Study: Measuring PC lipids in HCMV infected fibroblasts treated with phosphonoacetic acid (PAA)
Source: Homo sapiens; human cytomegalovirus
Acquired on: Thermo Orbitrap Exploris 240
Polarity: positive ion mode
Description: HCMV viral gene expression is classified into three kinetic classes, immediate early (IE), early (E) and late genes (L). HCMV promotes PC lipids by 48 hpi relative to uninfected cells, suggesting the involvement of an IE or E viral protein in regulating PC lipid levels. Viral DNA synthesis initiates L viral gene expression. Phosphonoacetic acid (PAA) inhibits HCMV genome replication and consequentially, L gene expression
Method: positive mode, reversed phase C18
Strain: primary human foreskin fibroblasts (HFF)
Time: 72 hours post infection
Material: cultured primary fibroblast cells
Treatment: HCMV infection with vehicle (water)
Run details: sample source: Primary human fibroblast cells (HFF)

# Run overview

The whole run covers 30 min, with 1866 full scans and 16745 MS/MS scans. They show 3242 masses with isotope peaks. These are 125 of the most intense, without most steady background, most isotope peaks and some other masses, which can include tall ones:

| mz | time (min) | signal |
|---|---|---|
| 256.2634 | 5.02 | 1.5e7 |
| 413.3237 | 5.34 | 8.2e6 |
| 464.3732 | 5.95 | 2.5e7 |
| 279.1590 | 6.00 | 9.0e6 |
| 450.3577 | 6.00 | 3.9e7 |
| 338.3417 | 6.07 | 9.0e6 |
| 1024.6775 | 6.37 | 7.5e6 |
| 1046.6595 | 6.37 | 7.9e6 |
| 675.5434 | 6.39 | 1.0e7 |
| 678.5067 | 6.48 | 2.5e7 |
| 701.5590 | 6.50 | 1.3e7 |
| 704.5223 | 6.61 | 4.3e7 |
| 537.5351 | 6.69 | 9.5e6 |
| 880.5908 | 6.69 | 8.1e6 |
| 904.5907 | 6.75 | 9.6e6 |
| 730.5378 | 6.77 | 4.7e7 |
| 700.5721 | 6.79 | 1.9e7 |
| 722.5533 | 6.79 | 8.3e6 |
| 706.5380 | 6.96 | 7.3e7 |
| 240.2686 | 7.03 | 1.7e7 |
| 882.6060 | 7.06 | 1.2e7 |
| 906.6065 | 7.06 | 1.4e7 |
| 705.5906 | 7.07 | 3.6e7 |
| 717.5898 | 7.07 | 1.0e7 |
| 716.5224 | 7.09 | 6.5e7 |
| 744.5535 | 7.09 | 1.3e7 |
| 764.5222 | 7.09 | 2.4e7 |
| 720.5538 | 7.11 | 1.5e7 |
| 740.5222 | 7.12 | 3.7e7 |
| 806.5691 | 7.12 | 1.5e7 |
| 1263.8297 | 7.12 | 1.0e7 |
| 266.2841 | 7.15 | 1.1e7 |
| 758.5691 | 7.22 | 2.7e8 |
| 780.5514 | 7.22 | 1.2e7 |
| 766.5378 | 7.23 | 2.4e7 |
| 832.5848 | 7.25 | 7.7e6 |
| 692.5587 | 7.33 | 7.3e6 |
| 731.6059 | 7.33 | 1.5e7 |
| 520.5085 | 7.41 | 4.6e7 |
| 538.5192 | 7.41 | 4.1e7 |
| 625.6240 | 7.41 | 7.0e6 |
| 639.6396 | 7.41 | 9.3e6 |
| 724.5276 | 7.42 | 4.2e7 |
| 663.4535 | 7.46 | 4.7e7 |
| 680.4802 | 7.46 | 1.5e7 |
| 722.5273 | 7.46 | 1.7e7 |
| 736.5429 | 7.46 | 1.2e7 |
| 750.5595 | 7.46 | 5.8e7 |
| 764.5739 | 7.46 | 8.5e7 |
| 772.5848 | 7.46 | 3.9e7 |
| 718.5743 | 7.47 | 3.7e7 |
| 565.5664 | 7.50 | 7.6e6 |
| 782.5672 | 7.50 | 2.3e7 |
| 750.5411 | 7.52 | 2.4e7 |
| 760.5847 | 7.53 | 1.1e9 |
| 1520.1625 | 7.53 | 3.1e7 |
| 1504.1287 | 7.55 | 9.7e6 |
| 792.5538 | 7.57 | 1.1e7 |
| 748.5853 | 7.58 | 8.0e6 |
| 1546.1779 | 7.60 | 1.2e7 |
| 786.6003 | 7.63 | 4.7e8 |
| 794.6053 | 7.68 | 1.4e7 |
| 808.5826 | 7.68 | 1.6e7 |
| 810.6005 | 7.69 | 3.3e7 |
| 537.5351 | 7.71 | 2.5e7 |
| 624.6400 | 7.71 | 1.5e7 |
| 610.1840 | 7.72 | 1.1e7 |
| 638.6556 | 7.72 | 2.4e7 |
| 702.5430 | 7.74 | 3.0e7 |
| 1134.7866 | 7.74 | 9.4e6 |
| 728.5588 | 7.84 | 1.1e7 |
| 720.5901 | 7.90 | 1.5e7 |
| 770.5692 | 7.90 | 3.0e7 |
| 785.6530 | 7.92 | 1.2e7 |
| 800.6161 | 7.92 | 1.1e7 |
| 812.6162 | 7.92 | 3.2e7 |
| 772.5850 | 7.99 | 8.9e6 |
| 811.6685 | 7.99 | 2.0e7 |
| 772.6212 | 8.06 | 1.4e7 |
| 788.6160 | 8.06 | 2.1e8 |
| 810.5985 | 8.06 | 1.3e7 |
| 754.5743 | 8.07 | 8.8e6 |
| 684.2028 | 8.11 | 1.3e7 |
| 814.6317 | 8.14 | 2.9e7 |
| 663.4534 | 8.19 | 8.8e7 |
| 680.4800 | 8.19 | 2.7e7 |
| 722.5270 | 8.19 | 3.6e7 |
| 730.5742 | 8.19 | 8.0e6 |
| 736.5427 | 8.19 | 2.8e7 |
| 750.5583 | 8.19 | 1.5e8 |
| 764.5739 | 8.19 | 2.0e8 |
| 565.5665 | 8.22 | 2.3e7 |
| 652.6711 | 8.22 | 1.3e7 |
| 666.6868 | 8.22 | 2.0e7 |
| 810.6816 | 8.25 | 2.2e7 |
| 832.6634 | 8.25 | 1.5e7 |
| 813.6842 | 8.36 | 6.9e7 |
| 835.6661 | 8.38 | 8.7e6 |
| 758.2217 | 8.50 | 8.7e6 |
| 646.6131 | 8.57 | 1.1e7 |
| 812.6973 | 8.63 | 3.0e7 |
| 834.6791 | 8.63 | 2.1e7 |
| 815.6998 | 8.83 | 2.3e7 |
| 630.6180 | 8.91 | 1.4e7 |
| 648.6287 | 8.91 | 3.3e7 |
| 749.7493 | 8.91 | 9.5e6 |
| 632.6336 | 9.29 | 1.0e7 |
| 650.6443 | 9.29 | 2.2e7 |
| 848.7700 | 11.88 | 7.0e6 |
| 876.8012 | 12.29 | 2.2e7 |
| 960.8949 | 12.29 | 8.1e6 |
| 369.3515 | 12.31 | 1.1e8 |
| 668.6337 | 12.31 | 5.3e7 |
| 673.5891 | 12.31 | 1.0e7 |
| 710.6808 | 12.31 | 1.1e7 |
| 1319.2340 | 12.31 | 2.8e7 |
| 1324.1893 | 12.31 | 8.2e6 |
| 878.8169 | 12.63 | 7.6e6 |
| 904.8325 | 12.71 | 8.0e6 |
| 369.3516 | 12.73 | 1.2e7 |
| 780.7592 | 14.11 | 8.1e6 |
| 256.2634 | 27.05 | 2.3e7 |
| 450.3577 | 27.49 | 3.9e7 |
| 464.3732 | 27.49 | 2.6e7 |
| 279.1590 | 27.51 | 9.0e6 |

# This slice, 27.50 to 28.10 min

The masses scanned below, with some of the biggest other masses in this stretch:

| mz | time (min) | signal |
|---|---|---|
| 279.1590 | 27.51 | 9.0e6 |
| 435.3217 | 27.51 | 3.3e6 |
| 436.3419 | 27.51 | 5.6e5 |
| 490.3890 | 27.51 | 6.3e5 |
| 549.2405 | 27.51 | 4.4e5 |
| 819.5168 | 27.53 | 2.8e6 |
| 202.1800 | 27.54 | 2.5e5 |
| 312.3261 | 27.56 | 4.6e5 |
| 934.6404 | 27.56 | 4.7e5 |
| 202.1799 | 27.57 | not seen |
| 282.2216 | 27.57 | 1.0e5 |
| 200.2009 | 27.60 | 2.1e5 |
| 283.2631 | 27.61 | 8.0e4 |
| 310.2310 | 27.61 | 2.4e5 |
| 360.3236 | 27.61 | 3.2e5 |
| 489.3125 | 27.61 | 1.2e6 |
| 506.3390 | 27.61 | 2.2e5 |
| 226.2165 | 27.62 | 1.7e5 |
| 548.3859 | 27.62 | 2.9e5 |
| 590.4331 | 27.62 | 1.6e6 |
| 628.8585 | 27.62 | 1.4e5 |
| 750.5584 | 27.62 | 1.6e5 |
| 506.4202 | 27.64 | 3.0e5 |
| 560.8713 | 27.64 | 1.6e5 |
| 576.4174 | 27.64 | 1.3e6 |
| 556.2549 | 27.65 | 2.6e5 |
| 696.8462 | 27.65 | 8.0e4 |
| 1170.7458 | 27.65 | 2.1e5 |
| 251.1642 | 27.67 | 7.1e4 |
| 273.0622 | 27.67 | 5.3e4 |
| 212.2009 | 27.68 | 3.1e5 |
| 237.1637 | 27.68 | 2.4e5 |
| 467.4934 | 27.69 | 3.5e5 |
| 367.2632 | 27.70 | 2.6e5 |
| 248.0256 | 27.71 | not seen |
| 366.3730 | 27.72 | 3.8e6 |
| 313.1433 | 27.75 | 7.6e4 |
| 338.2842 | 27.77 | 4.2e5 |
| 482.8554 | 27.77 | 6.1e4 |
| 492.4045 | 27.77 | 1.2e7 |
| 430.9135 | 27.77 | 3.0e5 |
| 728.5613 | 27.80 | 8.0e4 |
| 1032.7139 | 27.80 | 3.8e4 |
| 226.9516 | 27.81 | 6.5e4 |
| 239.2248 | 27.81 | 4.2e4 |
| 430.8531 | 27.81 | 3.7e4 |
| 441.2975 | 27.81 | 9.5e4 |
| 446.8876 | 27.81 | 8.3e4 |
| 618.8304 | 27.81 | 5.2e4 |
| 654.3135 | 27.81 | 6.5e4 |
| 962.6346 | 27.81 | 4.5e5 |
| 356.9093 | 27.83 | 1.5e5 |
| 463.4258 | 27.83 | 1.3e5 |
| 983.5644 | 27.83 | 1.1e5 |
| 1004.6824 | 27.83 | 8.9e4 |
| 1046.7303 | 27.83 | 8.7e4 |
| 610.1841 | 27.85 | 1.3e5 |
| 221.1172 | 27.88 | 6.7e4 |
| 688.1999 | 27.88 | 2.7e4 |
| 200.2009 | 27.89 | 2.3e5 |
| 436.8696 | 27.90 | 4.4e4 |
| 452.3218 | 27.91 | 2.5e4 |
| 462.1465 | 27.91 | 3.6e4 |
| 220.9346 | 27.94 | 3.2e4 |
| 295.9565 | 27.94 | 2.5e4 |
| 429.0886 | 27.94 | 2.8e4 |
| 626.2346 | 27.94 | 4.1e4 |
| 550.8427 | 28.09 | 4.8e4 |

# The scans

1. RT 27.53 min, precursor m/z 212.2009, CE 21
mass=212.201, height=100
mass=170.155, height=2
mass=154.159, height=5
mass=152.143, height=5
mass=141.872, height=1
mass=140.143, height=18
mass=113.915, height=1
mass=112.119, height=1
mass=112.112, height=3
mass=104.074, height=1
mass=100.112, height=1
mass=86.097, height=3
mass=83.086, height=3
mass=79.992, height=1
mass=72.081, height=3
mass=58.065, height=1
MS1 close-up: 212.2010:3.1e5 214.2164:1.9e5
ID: Composition C13H26NO+; not identified further. (p = 0.99).
Peak formulas, by exact mass: 212.201 precursor; 170.155 C10H20NO+; 154.159 C10H20N+; 152.143 C10H18N+; 140.143 C9H18N+; 112.112 C7H14N+; 100.112 C6H14N+; 86.097 C5H12N+; 83.086 C6H11+; 72.081 C4H10N+; 58.065 C3H8N+

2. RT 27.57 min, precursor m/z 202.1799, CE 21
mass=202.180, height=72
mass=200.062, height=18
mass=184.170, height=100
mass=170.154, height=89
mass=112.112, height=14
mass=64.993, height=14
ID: Likely formula C11H23NO2 ([M+H]+, ion C11H24NO2+). (p = 0.97).
Peak formulas, by exact mass: 202.180 precursor; 184.170 C11H22NO+; 170.154 C10H20NO+; 112.112 C7H14N+
Candidates for C11H23NO2 [M+H]+, with the chance of each: 11% 11-aminoundecanoicacid, NCCCCCCCCCCC(=O)O; 89% something else

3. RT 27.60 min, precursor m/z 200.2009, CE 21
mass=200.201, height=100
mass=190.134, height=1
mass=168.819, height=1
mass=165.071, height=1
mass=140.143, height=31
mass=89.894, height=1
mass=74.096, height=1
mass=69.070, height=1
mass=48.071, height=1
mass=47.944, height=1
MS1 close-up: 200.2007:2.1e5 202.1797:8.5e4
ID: Composition C12H26NO+; not identified further. (p = 1.00).
Peak formulas, by exact mass: 200.201 precursor; 140.143 C9H18N+

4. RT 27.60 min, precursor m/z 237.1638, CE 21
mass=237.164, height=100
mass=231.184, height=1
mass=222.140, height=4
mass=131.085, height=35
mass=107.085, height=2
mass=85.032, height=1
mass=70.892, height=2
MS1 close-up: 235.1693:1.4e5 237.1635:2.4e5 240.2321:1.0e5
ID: Composition C18H21+; not identified further. (p = 0.99).
Peak formulas, by exact mass: 237.164 precursor; 222.140 C17H18+•; 131.085 C10H11+; 107.085 C8H11+

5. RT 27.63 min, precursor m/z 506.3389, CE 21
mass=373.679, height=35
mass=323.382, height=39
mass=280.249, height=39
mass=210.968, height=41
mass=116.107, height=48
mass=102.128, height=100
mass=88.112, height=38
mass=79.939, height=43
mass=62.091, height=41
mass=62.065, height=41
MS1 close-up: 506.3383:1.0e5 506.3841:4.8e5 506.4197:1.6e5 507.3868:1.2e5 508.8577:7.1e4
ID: Composition C29H49NO4P+; not identified further. Another ion of the same compound would help confirm this. Much of the strong signal is not assigned to this ion. The spectrum may be mixed.

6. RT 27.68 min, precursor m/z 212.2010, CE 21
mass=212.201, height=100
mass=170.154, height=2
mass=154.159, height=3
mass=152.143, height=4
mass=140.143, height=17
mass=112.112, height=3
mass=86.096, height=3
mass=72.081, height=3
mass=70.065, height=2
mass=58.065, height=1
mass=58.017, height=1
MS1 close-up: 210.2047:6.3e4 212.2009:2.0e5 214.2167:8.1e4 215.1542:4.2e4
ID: Composition C13H26NO+; not identified further. (p = 0.99).
Peak formulas, by exact mass: 212.201 precursor; 170.154 C10H20NO+; 154.159 C10H20N+; 152.143 C10H18N+; 140.143 C9H18N+; 112.112 C7H14N+; 86.096 C5H12N+; 72.081 C4H10N+; 70.065 C4H8N+; 58.065 C3H8N+

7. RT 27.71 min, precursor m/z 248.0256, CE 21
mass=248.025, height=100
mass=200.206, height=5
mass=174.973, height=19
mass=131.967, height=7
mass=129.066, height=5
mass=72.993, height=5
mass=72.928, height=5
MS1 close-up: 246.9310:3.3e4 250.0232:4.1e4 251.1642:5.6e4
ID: Likely formula C8H10ClN3O2S ([M+H]+, ion C8H11ClN3O2S+). (p = 0.72).
Peak formulas, by exact mass: 248.025 precursor; 174.973 C5H4ClN2OS+; 131.967 C4H3ClNS+; 129.066 C5H9N2O2+

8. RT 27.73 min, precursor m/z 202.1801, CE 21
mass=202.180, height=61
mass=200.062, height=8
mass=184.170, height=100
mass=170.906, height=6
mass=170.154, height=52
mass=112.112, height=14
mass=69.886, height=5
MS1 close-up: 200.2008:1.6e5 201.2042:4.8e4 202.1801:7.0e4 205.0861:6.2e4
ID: Likely formula C11H23NO2 ([M+H]+, ion C11H24NO2+). (p = 0.97).
Peak formulas, by exact mass: 202.180 precursor; 184.170 C11H22NO+; 170.154 C10H20NO+; 112.112 C7H14N+
Candidates for C11H23NO2 [M+H]+, with the chance of each: 11% 11-aminoundecanoicacid, NCCCCCCCCCCC(=O)O; 89% something else

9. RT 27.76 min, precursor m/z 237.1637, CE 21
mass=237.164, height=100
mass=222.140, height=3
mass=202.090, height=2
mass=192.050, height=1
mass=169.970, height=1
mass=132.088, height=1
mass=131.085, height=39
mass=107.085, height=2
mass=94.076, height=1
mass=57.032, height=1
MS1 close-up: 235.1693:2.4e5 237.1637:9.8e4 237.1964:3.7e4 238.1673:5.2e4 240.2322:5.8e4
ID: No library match. Formula: undetermined.

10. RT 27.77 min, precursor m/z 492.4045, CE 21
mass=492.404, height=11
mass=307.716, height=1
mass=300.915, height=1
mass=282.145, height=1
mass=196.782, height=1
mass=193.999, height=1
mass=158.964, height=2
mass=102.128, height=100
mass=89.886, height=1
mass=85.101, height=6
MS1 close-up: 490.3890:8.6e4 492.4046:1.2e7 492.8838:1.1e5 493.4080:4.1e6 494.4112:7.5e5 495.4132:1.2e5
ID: [M+H]+ of C30H53NO4; a weak lead is CCCCCCNC(=O)CCC(C)C1CCC2C3C(O)CC4CC(O)CCC4(C)C3CC(O)C12C or something close to it. (p = 0.62).
Peak formulas, by exact mass: 492.404 precursor; 102.128 C6H16N+; 85.101 C6H13+
Candidates for C30H53NO4 [M+H]+, with the chance of each: 24% CCCCCCNC(=O)CCC(C)C1CCC2C3C(O)CC4CC(O)CCC4(C)C3CC(O)C12C; 4% CCCCCCNC(=O)CCC(C)C1CCC2C3C(O)C(O)C4CC(O)CCC4(C)C3CCC12C (in silico); 72% something else

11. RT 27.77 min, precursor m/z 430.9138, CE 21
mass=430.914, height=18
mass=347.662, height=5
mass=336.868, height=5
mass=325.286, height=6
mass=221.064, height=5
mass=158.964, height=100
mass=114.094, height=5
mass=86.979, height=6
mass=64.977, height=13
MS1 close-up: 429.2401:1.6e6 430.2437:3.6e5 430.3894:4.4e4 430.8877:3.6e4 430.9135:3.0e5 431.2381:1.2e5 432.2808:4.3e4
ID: Reads as salt cluster ion. (p = 0.65) The spectrum may be mixed.

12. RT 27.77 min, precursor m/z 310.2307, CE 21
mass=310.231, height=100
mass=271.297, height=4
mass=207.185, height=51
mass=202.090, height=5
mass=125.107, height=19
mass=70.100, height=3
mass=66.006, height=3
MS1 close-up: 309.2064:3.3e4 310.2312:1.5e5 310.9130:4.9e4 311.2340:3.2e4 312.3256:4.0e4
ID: Tentatively N,N'-dicyclohexylthiomorpholine-4-carboximidamide, C1CCC(N=C(NC2CCCCC2)N2CCSCC2)CC1 (C17H31N3S, [M+H]+). A better scan would help confirm this. (p = 0.52).
Peak formulas, by exact mass: 310.231 precursor; 207.185 C13H23N2+; 125.107 C7H13N2+
Candidates for C17H31N3S [M+H]+, with the chance of each: 52% N,N'-dicyclohexylthiomorpholine-4-carboximidamide, C1CCC(N=C(NC2CCCCC2)N2CCSCC2)CC1; 48% something else

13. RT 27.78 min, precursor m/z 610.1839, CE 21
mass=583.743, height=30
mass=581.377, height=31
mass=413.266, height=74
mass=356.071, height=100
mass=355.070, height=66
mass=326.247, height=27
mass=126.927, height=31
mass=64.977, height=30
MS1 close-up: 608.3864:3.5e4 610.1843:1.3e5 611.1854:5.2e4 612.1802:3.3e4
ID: Reads as siloxane background ion. A better scan would help confirm this. (p = 0.93)

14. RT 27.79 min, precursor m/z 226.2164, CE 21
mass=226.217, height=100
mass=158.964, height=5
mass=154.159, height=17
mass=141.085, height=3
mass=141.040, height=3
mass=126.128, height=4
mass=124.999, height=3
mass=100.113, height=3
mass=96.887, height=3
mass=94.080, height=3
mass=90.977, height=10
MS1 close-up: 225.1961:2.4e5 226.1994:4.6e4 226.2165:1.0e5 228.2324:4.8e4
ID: Best ion formula, uncertain: C14H28NO+. A better scan would help confirm this.

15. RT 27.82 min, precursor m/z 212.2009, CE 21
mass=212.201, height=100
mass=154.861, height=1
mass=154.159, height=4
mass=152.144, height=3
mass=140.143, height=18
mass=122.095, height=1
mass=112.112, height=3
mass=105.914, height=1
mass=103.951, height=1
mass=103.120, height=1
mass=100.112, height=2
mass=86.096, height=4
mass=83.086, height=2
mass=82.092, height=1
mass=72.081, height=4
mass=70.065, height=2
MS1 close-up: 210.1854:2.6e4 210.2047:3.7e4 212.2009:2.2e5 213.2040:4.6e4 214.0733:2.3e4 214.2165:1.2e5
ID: Composition C13H26NO+; not identified further. (p = 0.99).
Peak formulas, by exact mass: 212.201 precursor; 154.159 C10H20N+; 152.144 C10H18N+; 140.143 C9H18N+; 112.112 C7H14N+; 100.112 C6H14N+; 86.096 C5H12N+; 83.086 C6H11+; 72.081 C4H10N+; 70.065 C4H8N+

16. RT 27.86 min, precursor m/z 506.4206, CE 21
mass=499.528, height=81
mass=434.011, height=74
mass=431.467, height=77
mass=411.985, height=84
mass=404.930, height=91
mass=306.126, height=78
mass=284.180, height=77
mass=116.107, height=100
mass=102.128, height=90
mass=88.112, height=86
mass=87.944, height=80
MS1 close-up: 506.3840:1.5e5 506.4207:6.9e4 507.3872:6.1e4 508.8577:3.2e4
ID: Best ion formula, uncertain: C31H56NO4+. Much of the strong signal is not assigned to this ion. The spectrum may be mixed.

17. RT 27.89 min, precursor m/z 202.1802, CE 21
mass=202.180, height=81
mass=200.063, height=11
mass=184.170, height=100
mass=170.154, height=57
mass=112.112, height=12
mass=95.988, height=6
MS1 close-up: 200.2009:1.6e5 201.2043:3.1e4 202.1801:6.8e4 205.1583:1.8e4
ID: Likely formula C11H23NO2 ([M+H]+, ion C11H24NO2+). (p = 0.97).
Peak formulas, by exact mass: 202.180 precursor; 184.170 C11H22NO+; 170.154 C10H20NO+; 112.112 C7H14N+
Candidates for C11H23NO2 [M+H]+, with the chance of each: 11% 11-aminoundecanoicacid, NCCCCCCCCCCC(=O)O; 89% something else

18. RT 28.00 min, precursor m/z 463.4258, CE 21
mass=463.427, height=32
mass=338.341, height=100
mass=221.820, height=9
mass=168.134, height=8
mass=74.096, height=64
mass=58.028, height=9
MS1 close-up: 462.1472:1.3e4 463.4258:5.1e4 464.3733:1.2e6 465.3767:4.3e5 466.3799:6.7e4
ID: Best ion formula, uncertain: C29H55N2O2+. (p = 0.62).
Peak formulas, by exact mass: 463.427 precursor; 338.341 C22H44NO+; 74.096 C4H12N+
Candidates for C29H54N2O2 [M+H]+, with the chance of each: 13% N-cyclohexyl-N-(cyclohexylcarbamoyl)hexadecanamide, CCCCCCCCCCCCCCCC(=O)N(C(=O)NC1CCCCC1)C1CCCCC1; 87% something else

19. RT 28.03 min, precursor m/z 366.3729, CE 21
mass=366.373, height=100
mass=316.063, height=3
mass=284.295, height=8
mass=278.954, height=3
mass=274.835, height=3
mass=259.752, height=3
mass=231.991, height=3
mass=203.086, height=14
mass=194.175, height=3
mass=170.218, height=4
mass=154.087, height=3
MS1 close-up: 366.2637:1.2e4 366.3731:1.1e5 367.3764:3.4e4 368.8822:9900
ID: Composition C24H48NO+; not identified further. A better scan would help confirm this.

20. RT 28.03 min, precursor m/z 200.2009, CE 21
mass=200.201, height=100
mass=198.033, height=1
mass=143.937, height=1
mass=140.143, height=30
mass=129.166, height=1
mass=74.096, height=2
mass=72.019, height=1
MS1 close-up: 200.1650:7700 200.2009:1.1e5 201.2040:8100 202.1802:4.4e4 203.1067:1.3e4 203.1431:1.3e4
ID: Composition C12H26NO+; not identified further. (p = 0.97).
Peak formulas, by exact mass: 200.201 precursor; 140.143 C9H18N+; 74.096 C4H12N+

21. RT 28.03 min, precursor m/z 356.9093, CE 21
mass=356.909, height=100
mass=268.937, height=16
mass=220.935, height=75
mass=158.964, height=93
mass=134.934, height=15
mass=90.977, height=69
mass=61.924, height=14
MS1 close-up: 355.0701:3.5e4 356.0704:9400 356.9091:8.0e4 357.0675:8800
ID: Reads as inorganic or metal-containing ion. (p = 0.80)

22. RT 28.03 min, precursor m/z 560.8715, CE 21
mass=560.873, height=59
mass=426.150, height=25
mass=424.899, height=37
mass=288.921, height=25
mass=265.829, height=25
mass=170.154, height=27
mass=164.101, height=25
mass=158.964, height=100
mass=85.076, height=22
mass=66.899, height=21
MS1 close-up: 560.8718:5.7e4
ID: Reads as inorganic or metal-containing ion. (p = 0.80)

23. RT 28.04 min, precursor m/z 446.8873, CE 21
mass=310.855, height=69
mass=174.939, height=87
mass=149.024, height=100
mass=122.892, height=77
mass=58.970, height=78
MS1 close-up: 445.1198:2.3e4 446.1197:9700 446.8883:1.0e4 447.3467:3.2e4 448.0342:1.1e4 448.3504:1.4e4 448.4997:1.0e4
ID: Reads as inorganic or metal-containing ion. (p = 0.65) The spectrum may be mixed.

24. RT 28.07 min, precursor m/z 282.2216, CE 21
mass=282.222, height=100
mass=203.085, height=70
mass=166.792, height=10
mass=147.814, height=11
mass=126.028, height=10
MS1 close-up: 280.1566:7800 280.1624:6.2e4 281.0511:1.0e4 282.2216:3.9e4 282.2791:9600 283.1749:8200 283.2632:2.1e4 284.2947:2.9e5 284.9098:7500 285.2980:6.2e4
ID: Best ion formula, uncertain: C20H28N+.

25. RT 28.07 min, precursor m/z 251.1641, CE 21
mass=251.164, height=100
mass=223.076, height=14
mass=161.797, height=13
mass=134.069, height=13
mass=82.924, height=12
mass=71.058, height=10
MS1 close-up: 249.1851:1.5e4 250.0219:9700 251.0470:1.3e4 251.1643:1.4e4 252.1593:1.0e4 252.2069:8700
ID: Best ion formula, uncertain: C15H23O3+.

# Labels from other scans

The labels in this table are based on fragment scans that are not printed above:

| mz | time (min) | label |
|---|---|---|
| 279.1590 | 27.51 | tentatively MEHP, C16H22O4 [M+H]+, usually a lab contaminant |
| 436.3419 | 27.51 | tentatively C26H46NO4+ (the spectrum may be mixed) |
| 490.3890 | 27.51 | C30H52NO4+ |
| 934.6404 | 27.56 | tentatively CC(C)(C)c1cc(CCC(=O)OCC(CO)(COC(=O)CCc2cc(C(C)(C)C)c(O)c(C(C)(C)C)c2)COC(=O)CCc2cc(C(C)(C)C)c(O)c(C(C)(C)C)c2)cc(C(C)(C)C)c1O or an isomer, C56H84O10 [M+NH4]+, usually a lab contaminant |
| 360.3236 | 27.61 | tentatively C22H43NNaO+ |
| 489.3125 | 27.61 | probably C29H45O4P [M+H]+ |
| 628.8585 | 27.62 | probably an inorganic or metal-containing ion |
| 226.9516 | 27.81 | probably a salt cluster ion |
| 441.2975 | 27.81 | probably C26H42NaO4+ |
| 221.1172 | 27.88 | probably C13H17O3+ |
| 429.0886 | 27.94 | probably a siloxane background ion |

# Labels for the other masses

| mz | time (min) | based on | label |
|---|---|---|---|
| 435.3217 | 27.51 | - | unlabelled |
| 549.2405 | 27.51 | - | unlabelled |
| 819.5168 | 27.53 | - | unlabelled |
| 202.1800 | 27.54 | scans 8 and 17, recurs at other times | probably C11H23NO2 [M+H]+ (perhaps background, or a peak's tail) |
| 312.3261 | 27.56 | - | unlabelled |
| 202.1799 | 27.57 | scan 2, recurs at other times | probably C11H23NO2 [M+H]+ (not in the survey scan, so doubtful) (perhaps background, or a peak's tail) |
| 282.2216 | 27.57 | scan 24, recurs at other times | tentatively C20H28N+ (perhaps background, or a peak's tail) |
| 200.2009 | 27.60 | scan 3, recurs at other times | C12H26NO+ (perhaps background, or a peak's tail) |
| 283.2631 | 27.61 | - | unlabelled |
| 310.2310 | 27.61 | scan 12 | tentatively N,N'-dicyclohexylthiomorpholine-4-carboximidamide, C17H31N3S [M+H]+ |
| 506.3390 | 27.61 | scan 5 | probably C29H49NO4P+ (the spectrum may be mixed) |
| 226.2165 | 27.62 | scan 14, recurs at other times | tentatively C14H28NO+ (perhaps background, or a peak's tail) |
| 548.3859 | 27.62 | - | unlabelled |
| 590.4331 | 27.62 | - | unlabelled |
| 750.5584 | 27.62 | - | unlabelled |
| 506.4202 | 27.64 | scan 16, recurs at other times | tentatively C31H56NO4+ (the spectrum may be mixed) (perhaps background, or a peak's tail) |
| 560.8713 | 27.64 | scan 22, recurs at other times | probably an inorganic or metal-containing ion (perhaps background, or a peak's tail) |
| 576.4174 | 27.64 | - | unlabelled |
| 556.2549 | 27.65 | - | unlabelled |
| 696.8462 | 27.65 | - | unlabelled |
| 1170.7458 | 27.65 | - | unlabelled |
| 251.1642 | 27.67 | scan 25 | tentatively C15H23O3+ |
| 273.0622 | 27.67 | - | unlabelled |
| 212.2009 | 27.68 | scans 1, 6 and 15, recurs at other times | C13H26NO+ (perhaps background, or a peak's tail) |
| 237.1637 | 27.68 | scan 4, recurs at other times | C18H21+ (perhaps background, or a peak's tail) |
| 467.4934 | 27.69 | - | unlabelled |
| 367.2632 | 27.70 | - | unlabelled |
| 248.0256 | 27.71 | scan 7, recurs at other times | probably C8H10ClN3O2S [M+H]+ (not in the survey scan, so doubtful) (perhaps background, or a peak's tail) |
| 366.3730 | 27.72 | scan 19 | probably C24H48NO+ |
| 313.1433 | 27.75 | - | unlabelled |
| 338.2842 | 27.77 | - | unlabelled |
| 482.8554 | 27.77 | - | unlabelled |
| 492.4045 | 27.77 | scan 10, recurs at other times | tentatively CCCCCCNC(=O)CCC(C)C1CCC2C3C(O)CC4CC(O)CCC4(C)C3CC(O)C12C or an isomer, C30H53NO4 [M+H]+ (perhaps background, or a peak's tail) |
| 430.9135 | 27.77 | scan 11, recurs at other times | probably a salt cluster ion (perhaps background, or a peak's tail) |
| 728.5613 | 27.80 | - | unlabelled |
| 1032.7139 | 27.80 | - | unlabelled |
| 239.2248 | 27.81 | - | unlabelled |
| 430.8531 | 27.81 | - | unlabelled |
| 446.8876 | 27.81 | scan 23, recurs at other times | probably an inorganic or metal-containing ion (perhaps background, or a peak's tail) |
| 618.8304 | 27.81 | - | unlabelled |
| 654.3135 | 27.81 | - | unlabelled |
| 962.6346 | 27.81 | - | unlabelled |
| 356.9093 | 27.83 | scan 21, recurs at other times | probably an inorganic or metal-containing ion (perhaps background, or a peak's tail) |
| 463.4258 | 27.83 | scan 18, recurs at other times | tentatively C29H55N2O2+ (perhaps background, or a peak's tail) |
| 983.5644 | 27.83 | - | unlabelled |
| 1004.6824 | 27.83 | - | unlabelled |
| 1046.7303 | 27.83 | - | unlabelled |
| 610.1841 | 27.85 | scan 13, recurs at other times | probably a siloxane background ion (perhaps background, or a peak's tail) |
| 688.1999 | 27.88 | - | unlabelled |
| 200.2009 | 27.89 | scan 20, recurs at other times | C12H26NO+ (perhaps background, or a peak's tail) |
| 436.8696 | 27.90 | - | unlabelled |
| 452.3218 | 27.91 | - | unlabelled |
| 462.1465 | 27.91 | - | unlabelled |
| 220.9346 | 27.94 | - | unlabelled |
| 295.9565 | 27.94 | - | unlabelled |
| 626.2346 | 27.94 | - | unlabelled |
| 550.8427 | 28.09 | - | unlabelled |